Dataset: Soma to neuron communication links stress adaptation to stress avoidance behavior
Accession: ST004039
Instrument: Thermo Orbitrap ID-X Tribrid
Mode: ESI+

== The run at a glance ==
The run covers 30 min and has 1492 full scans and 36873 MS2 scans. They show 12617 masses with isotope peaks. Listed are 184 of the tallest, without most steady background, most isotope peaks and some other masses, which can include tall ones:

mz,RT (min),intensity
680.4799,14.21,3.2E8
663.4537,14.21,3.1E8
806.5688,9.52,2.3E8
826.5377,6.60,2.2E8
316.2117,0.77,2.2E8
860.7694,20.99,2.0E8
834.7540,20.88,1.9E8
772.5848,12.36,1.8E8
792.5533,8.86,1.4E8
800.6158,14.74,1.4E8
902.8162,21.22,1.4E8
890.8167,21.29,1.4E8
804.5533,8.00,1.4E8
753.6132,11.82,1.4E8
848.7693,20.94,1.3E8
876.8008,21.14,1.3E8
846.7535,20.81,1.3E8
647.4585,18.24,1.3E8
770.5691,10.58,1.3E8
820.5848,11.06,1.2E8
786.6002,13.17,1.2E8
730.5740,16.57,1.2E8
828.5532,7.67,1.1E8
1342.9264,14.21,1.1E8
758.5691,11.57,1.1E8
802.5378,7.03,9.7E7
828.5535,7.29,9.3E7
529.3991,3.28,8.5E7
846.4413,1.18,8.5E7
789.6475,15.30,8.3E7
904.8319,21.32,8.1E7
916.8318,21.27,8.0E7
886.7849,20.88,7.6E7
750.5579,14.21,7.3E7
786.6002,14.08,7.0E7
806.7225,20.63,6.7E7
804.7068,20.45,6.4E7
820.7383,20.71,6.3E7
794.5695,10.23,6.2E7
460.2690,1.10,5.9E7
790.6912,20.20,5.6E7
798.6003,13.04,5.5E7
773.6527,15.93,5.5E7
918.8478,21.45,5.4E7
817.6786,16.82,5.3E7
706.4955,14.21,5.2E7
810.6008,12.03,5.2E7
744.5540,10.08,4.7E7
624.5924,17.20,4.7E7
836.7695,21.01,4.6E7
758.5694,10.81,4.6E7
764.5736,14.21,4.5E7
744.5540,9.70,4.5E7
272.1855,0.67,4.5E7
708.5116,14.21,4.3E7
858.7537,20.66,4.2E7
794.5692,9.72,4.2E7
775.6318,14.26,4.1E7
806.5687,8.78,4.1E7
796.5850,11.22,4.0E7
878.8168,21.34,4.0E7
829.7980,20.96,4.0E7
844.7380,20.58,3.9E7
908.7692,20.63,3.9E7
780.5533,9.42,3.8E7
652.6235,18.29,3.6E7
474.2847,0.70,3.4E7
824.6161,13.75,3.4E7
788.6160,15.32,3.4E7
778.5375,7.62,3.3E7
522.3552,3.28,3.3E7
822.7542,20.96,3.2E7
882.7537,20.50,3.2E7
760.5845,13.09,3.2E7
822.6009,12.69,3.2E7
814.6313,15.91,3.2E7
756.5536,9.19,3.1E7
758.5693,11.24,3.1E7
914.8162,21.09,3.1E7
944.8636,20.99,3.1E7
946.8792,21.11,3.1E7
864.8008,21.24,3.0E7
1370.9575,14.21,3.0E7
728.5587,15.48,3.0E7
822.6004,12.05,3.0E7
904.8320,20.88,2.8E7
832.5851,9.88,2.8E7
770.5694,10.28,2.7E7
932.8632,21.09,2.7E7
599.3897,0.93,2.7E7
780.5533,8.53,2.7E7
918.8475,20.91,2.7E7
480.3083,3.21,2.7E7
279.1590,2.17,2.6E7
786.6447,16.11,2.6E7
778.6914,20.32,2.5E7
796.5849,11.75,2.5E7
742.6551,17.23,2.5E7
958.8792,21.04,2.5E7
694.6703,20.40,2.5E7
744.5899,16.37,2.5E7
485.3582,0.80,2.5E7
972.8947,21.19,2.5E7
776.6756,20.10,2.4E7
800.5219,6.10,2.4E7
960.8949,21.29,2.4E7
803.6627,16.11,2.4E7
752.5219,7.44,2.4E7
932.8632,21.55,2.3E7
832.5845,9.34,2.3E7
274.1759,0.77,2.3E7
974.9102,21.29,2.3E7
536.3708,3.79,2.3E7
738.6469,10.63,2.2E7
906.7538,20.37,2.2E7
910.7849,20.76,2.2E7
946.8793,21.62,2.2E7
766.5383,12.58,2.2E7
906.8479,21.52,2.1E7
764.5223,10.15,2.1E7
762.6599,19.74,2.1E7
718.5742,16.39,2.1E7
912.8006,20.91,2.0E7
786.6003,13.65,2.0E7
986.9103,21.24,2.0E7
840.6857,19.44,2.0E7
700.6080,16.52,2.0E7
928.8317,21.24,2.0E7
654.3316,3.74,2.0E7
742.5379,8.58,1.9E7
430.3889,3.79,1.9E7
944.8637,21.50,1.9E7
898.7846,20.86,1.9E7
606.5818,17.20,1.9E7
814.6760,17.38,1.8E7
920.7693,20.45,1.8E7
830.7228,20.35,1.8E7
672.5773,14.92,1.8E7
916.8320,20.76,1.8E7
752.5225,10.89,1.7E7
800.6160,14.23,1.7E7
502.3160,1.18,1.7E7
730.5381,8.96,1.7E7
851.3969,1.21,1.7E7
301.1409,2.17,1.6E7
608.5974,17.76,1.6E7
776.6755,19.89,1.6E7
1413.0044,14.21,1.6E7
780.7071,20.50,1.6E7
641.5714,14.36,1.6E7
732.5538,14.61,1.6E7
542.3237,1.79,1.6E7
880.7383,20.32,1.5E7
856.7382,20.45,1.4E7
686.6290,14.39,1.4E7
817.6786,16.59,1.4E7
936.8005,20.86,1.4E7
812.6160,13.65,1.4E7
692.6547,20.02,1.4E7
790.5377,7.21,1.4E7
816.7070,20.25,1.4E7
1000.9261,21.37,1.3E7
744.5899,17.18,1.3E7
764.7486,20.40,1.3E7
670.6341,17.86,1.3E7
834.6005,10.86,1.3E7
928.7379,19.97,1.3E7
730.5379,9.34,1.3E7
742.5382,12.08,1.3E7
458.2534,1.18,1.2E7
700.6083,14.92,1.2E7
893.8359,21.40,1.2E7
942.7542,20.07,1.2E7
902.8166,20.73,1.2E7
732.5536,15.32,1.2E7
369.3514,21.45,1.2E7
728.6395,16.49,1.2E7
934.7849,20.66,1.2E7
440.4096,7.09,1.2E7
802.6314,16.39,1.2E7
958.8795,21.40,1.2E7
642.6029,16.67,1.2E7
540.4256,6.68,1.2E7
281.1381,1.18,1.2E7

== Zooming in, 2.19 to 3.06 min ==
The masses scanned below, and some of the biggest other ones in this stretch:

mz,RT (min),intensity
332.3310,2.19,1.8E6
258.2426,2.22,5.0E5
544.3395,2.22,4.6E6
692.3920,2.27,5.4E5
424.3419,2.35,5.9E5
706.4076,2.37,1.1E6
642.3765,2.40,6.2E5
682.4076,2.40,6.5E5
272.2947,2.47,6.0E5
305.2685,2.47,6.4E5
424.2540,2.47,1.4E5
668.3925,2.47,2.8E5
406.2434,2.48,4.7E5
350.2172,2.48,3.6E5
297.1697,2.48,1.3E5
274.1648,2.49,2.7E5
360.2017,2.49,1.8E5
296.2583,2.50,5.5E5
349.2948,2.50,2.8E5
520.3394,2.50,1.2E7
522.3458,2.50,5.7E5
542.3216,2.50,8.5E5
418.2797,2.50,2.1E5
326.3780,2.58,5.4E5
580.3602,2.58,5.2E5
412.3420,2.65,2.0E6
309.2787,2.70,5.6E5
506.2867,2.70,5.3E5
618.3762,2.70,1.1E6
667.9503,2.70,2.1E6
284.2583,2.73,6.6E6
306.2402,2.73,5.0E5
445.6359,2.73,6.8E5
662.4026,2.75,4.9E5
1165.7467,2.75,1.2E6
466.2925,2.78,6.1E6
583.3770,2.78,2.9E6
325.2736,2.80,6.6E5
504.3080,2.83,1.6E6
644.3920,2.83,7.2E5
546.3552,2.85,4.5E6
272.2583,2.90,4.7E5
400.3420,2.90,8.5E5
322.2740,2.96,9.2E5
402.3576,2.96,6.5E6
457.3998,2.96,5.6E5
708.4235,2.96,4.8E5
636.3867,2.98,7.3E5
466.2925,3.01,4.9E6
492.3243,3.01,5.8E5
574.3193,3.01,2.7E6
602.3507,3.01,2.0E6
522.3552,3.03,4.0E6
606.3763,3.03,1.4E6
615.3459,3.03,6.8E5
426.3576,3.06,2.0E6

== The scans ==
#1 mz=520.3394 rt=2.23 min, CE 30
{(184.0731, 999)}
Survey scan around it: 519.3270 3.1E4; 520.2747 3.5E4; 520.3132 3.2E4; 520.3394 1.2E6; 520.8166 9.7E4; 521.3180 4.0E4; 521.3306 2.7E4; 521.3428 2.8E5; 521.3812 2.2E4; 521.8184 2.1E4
Likely the lipid LPC 18:2 (C26H50NO7P, [M+H]+). Confidence 0.84.
Peaks:
  m/z 184.0731 C5H15NO4P+

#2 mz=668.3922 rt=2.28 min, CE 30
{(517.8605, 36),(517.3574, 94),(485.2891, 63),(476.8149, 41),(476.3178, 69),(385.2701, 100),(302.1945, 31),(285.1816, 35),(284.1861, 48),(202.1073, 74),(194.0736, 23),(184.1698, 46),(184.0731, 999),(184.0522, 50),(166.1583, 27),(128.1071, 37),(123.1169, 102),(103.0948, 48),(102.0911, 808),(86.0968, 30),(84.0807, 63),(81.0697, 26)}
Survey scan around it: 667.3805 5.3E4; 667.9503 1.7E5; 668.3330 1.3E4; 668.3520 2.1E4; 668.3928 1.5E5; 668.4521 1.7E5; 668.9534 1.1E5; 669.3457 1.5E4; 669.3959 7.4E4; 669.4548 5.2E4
Fragments with one fitting formula: 123.1169 C9H15+, 102.0911 C5H12NO+, 84.0807 C5H10N+. Formula: undetermined. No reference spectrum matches. The spectrum may be mixed.

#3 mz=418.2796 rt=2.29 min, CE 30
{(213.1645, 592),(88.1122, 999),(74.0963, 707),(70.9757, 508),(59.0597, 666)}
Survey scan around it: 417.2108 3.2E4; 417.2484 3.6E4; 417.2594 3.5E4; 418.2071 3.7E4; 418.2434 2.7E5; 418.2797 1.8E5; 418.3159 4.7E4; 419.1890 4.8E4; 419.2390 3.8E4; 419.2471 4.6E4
Ion formula C21H40NO7+; adduct and structure open. A better scan would help confirm this. The spectrum may be mixed.

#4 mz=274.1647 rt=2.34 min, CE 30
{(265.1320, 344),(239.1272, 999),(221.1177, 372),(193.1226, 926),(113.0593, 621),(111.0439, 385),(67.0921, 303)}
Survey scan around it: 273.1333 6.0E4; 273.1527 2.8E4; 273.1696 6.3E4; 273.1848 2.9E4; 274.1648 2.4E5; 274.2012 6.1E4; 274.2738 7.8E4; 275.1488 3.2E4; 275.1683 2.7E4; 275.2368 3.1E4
Likely formula C13H20O5 ([M+NH4]+, ion C13H24NO5+). Confidence 0.95.
Peaks:
  m/z 239.1272 C13H19O4+ (loss of H2O + NH3)
  m/z 221.1177 C13H17O3+ (loss of 2 H2O + NH3)
  m/z 193.1226 C12H17O2+
  m/z 113.0593 C6H9O2+
  m/z 111.0439 C6H7O2+

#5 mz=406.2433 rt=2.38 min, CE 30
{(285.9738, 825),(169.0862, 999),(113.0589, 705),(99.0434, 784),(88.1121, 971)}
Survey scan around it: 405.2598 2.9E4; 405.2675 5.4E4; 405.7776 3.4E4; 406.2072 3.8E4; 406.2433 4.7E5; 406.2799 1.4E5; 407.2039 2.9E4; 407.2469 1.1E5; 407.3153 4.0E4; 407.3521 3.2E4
Ion formula probably C19H36NO8+. Confidence 0.51.
Peaks:
  m/z 169.0862 C9H13O3+
  m/z 113.0589 C6H9O2+
  m/z 99.0434 C5H7O2+
  m/z 88.1121 C5H14N+
Ranked candidates for C19H32O8 [M+NH4]+:
  C=CC(=O)OCCOCC(CC)(COCCOC)COCCOC(=O)C=C, p=0.15
  none of these, p=0.85

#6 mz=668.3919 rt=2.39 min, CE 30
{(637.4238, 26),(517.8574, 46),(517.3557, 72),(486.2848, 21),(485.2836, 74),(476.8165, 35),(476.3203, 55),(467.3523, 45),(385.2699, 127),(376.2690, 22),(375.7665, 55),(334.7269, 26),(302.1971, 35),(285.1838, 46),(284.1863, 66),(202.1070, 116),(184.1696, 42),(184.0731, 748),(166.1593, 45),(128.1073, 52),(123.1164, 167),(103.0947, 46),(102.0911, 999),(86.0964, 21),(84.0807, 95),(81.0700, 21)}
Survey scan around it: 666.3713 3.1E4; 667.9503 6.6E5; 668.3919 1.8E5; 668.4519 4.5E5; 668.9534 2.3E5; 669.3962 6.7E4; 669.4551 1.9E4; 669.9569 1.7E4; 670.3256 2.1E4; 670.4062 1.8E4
Fragments with one fitting formula: 123.1164 C9H15+, 102.0911 C5H12NO+, 84.0807 C5H10N+. Formula: undetermined. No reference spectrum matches. The spectrum may be mixed.

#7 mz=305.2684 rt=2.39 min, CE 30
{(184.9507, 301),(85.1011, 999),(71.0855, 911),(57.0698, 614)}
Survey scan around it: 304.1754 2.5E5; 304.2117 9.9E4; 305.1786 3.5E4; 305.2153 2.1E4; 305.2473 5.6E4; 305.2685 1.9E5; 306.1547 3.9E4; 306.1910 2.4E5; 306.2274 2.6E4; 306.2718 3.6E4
Likely formula C17H36O4 ([M+H]+, ion C17H37O4+). Confidence 0.79.
Peaks:
  m/z 85.1011 C6H13+
  m/z 71.0855 C5H11+
  m/z 57.0698 C4H9+
Ranked candidates for C17H36O4 [M+H]+:
  2-[2-(2-undecoxyethoxy)ethoxy]ethanol, CCCCCCCCCCCOCCOCCOCCO, p=0.13
  2-[2-[2-(8-methyldecoxy)ethoxy]ethoxy]ethanol, CCC(C)CCCCCCCOCCOCCOCCO, p=0.07
  none of these, p=0.80

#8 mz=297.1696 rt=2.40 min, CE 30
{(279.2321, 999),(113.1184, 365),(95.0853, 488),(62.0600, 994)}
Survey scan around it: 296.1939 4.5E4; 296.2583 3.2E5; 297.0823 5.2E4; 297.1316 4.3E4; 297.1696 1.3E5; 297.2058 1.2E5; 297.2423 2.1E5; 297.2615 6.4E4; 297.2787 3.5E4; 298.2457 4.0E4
Ion formula probably C16H25O5+. This ion alone may not settle the call. Some main peaks are unassigned, so the spectrum may be mixed. The spectrum may be mixed.

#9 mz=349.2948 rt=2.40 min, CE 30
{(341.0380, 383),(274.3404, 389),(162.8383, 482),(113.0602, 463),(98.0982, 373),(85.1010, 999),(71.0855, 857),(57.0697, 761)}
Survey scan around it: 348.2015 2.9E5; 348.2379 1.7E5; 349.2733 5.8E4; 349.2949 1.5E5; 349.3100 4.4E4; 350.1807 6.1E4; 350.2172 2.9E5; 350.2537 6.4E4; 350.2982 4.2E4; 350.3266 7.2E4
Ion formula C19H41O5+; adduct and structure open. Confidence 0.98.
Peaks:
  m/z 113.0602 C6H9O2+
  m/z 85.1010 C6H13+
  m/z 71.0855 C5H11+
  m/z 57.0697 C4H9+

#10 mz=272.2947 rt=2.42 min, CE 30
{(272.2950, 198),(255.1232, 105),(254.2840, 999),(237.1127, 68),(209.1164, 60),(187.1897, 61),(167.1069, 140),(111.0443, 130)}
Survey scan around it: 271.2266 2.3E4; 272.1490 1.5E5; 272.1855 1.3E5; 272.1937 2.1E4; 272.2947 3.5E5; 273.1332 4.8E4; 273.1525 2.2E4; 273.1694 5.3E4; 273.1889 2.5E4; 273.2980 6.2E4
Likely formula C17H37NO ([M+H]+, ion C17H38NO+). Confidence 0.97.
Peaks:
  m/z 272.2950 C17H38NO+ precursor
  m/z 254.2840 C17H36N+ (loss of H2O)

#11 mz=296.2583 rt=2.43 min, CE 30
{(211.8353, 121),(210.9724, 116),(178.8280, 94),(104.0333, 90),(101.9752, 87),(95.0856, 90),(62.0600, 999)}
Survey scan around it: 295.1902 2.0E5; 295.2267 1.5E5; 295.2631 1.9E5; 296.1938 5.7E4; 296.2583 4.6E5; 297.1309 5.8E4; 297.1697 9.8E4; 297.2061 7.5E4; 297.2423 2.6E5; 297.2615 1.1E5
N-acylethanolamine; NAE 16:2; C18H33NO2; [M+H]+. The chain is known only by its carbons and double bonds.
Peaks:
  m/z 95.0856 C7H11+
  m/z 62.0600 C2H8NO+

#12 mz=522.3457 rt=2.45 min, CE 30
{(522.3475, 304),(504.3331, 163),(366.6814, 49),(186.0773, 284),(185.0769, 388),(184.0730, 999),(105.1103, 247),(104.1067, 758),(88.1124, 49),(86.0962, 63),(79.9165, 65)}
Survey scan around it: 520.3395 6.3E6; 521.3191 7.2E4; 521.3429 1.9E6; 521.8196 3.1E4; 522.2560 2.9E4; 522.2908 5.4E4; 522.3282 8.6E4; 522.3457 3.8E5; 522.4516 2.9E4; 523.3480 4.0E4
Fragments with one fitting formula: 104.1067 C5H14NO+, 86.0962 C5H12N+. Possible markers: 104.1067 (choline). Formula: undetermined. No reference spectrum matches.

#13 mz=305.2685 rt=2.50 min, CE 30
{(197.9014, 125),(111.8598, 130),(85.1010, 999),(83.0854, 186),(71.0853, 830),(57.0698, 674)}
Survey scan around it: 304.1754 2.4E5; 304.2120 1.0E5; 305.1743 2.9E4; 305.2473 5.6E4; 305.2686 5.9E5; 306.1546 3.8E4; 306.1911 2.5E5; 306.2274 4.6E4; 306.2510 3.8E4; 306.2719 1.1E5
Likely formula C17H36O4 ([M+H]+, ion C17H37O4+). Confidence 0.97. Likely class: Organooxygen compounds.
Peaks:
  m/z 85.1010 C6H13+
  m/z 83.0854 C6H11+
  m/z 71.0853 C5H11+
  m/z 57.0698 C4H9+
Ranked candidates for C17H36O4 [M+H]+:
  2-[2-(2-undecoxyethoxy)ethoxy]ethanol, CCCCCCCCCCCOCCOCCOCCO, p=0.17
  2-[2-[2-(8-methyldecoxy)ethoxy]ethoxy]ethanol, CCC(C)CCCCCCCOCCOCCOCCO, p=0.13
  none of these, p=0.70

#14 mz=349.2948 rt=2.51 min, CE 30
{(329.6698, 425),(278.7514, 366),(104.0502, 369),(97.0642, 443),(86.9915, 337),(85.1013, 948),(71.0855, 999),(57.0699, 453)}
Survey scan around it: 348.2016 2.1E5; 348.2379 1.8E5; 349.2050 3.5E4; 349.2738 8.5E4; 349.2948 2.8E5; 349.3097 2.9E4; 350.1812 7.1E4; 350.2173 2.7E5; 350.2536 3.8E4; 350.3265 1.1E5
Ion formula probably C19H41O5+. Confidence 0.69.
Peaks:
  m/z 97.0642 C6H9O+
  m/z 85.1013 C6H13+
  m/z 71.0855 C5H11+
  m/z 57.0699 C4H9+
Ranked candidates for C19H40O5 [M+H]+:
  2-[2-[2-(2-undecoxyethoxy)ethoxy]ethoxy]ethanol, CCCCCCCCCCCOCCOCCOCCOCCO, p=0.11
  none of these, p=0.89

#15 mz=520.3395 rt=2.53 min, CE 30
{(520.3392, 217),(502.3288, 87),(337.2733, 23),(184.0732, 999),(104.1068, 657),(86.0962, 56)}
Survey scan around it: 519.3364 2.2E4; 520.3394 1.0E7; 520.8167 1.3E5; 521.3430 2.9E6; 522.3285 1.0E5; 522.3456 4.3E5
LPC 18:2, C26H50NO7P, [M+H]+; lysophosphatidylcholine by its class-specific fragments. The chain is known only by its carbons and double bonds.
Peaks:
  m/z 520.3392 C26H51NO7P+ precursor
  m/z 502.3288 C26H49NO6P+ (loss of H2O)
  m/z 184.0732 C5H15NO4P+
  m/z 104.1068 C5H14NO+
  m/z 86.0962 C5H12N+

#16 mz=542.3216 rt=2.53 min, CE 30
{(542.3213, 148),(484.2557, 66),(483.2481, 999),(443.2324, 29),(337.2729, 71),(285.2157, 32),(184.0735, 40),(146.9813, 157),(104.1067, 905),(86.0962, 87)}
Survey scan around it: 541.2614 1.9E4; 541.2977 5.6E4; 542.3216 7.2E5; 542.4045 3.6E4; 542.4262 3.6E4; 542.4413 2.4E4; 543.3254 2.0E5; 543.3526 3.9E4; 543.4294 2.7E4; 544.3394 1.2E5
This mass peaks at the same time as that of scan 1, and the two masses fit one molecule, C26H50NO7P, as [M+H]+ there and [M+Na]+ here. The ion is then C26H50NNaO7P+.
Peaks:
  m/z 542.3213 C26H50NNaO7P+ precursor
  m/z 483.2481 C23H41NaO7P+ (loss of C3H9N)
  m/z 337.2729 C21H37O3+
  m/z 146.9813 C2H5NaO4P+
  m/z 104.1067 C5H14NO+
  m/z 86.0962 C5H12N+

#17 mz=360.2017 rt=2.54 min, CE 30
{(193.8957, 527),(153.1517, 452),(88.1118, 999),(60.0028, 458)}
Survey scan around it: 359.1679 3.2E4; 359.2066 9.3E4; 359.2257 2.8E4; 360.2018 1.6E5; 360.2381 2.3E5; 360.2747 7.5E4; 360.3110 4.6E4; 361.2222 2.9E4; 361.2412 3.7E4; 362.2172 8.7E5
Ion formula probably C17H30NO7+. A better scan would help confirm this. Confidence 0.85. The spectrum may be mixed.
Peaks:
  m/z 88.1118 C5H14N+

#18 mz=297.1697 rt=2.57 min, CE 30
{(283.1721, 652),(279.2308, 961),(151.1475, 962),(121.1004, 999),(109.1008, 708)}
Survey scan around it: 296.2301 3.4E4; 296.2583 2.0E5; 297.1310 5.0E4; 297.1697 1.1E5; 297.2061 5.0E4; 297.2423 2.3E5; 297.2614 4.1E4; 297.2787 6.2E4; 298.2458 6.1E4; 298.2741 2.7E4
Ion formula probably C16H25O5+. The call may need more than this one scan. Confidence 0.72. The spectrum may be mixed.
Peaks:
  m/z 151.1475 C11H19+
  m/z 121.1004 C9H13+
  m/z 109.1008 C8H13+

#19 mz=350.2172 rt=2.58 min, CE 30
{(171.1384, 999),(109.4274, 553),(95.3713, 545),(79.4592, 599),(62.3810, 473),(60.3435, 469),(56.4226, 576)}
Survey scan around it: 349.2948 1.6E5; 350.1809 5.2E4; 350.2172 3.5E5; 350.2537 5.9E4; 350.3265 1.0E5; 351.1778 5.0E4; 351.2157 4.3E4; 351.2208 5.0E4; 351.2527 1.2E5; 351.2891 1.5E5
Ion formula probably C16H32NO7+. A better scan would help confirm this. Some main peaks are unassigned, so the spectrum may be mixed.

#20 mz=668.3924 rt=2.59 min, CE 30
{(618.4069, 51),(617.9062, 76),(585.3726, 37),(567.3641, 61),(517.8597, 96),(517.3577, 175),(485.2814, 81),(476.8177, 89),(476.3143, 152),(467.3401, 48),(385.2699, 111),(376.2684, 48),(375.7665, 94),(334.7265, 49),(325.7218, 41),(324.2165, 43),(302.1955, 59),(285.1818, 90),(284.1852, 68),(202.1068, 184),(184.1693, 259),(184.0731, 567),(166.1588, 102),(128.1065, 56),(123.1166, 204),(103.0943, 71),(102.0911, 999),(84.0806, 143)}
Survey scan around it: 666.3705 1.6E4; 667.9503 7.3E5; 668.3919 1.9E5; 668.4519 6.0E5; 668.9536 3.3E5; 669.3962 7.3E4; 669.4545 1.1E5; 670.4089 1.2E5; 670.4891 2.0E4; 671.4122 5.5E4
Fragments with one fitting formula: 166.1588 C11H20N+, 128.1065 C7H14NO+, 123.1166 C9H15+, 102.0911 C5H12NO+, 84.0806 C5H10N+. Formula: undetermined. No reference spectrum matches. The spectrum may be mixed.

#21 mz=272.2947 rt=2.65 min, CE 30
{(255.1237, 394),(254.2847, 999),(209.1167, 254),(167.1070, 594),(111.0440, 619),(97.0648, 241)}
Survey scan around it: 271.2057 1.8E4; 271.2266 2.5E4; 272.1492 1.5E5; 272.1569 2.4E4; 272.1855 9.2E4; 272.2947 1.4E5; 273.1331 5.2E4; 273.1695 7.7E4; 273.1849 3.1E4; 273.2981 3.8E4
Likely formula C17H37NO ([M+H]+, ion C17H38NO+). Some main peaks are unassigned, so the spectrum may be mixed. The spectrum may be mixed.

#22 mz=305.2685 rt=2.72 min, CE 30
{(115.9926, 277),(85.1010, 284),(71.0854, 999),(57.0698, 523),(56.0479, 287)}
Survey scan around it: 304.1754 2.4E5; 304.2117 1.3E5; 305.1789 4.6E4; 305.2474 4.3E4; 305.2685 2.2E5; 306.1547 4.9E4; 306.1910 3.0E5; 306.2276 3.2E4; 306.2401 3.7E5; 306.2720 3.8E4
Likely formula C17H36O4 ([M+H]+, ion C17H37O4+). Confidence 0.79.
Peaks:
  m/z 85.1010 C6H13+
  m/z 71.0854 C5H11+
  m/z 57.0698 C4H9+
Ranked candidates for C17H36O4 [M+H]+:
  2-[2-(2-undecoxyethoxy)ethoxy]ethanol, CCCCCCCCCCCOCCOCCOCCO, p=0.37
  none of these, p=0.63

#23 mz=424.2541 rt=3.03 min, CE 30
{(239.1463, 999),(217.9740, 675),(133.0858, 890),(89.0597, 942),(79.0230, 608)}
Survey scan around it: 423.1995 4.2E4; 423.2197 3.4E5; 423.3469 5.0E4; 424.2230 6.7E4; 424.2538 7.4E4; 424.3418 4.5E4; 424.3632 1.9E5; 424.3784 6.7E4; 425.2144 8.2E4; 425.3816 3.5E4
Ion formula probably C19H38NO9+. This ion alone may not settle the call. Some main peaks are unassigned, so the spectrum may be mixed. The spectrum may be mixed.

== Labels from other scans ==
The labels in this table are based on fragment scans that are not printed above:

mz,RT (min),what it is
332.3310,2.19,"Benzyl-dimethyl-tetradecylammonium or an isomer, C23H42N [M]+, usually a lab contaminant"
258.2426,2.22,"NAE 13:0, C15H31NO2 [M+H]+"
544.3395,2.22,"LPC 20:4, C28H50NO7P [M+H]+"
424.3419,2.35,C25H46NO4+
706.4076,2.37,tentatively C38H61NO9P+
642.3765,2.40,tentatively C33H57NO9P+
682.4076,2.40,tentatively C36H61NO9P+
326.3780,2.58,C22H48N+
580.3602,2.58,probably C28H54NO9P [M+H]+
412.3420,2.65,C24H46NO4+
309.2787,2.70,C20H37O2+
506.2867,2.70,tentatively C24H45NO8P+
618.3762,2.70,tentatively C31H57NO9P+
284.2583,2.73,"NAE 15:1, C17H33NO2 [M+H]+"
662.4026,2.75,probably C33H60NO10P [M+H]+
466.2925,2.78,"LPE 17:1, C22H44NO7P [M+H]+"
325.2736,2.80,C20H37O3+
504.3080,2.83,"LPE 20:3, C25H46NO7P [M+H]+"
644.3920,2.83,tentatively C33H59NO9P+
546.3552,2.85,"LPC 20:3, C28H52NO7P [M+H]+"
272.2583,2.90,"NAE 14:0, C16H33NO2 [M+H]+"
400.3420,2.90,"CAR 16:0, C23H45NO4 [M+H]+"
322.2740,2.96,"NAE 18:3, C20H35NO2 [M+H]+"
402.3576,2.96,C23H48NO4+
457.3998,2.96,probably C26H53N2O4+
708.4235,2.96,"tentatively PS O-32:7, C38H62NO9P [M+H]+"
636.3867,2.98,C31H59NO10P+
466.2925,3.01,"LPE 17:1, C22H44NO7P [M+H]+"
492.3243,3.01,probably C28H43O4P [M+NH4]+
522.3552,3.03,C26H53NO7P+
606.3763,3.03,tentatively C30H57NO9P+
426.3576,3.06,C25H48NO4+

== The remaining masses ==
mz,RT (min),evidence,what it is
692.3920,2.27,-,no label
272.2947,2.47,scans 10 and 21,probably C17H37NO [M+H]+
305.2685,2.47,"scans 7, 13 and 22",probably C17H36O4 [M+H]+
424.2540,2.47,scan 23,tentatively C19H38NO9+ (the spectrum may be mixed)
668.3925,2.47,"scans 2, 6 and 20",no label
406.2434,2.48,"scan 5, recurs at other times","tentatively C19H36NO8+ (perhaps background, or a peak's tail)"
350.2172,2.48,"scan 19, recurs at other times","tentatively C16H32NO7+ (the spectrum may be mixed) (perhaps background, or a peak's tail)"
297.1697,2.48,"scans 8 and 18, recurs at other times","tentatively C16H25O5+ (the spectrum may be mixed) (perhaps background, or a peak's tail)"
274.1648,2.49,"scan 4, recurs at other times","probably C13H20O5 [M+NH4]+ (perhaps background, or a peak's tail)"
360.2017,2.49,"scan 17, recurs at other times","tentatively C17H30NO7+ (the spectrum may be mixed) (perhaps background, or a peak's tail)"
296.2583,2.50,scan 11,"NAE 16:2, C18H33NO2 [M+H]+"
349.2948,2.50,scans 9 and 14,C19H41O5+
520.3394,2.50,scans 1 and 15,"likely LPC 18:2, C26H50NO7P [M+H]+"
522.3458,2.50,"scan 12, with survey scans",probably an isotope peak of 520.3394
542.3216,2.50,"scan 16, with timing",probably [M+Na]+ of the molecule that gives 520.3394 (likely LPC 18:2)
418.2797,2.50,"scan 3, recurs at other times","probably C21H40NO7+ (the spectrum may be mixed) (perhaps background, or a peak's tail)"
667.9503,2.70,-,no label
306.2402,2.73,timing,probably [M+Na]+ of the molecule that gives 284.2583 (NAE 15:1)
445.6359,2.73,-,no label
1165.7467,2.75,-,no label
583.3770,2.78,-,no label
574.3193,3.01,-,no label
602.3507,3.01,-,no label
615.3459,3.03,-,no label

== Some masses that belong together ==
- At 2.50 min, 2 masses probably come from one molecule, likely LPC 18:2 (C26H50NO7P): 520.3394 [M+H]+ and 542.3216 [M+Na]+.
- At 2.73 min, 2 masses probably come from one molecule, NAE 15:1 (C17H33NO2): 284.2583 [M+H]+ and 306.2402 [M+Na]+.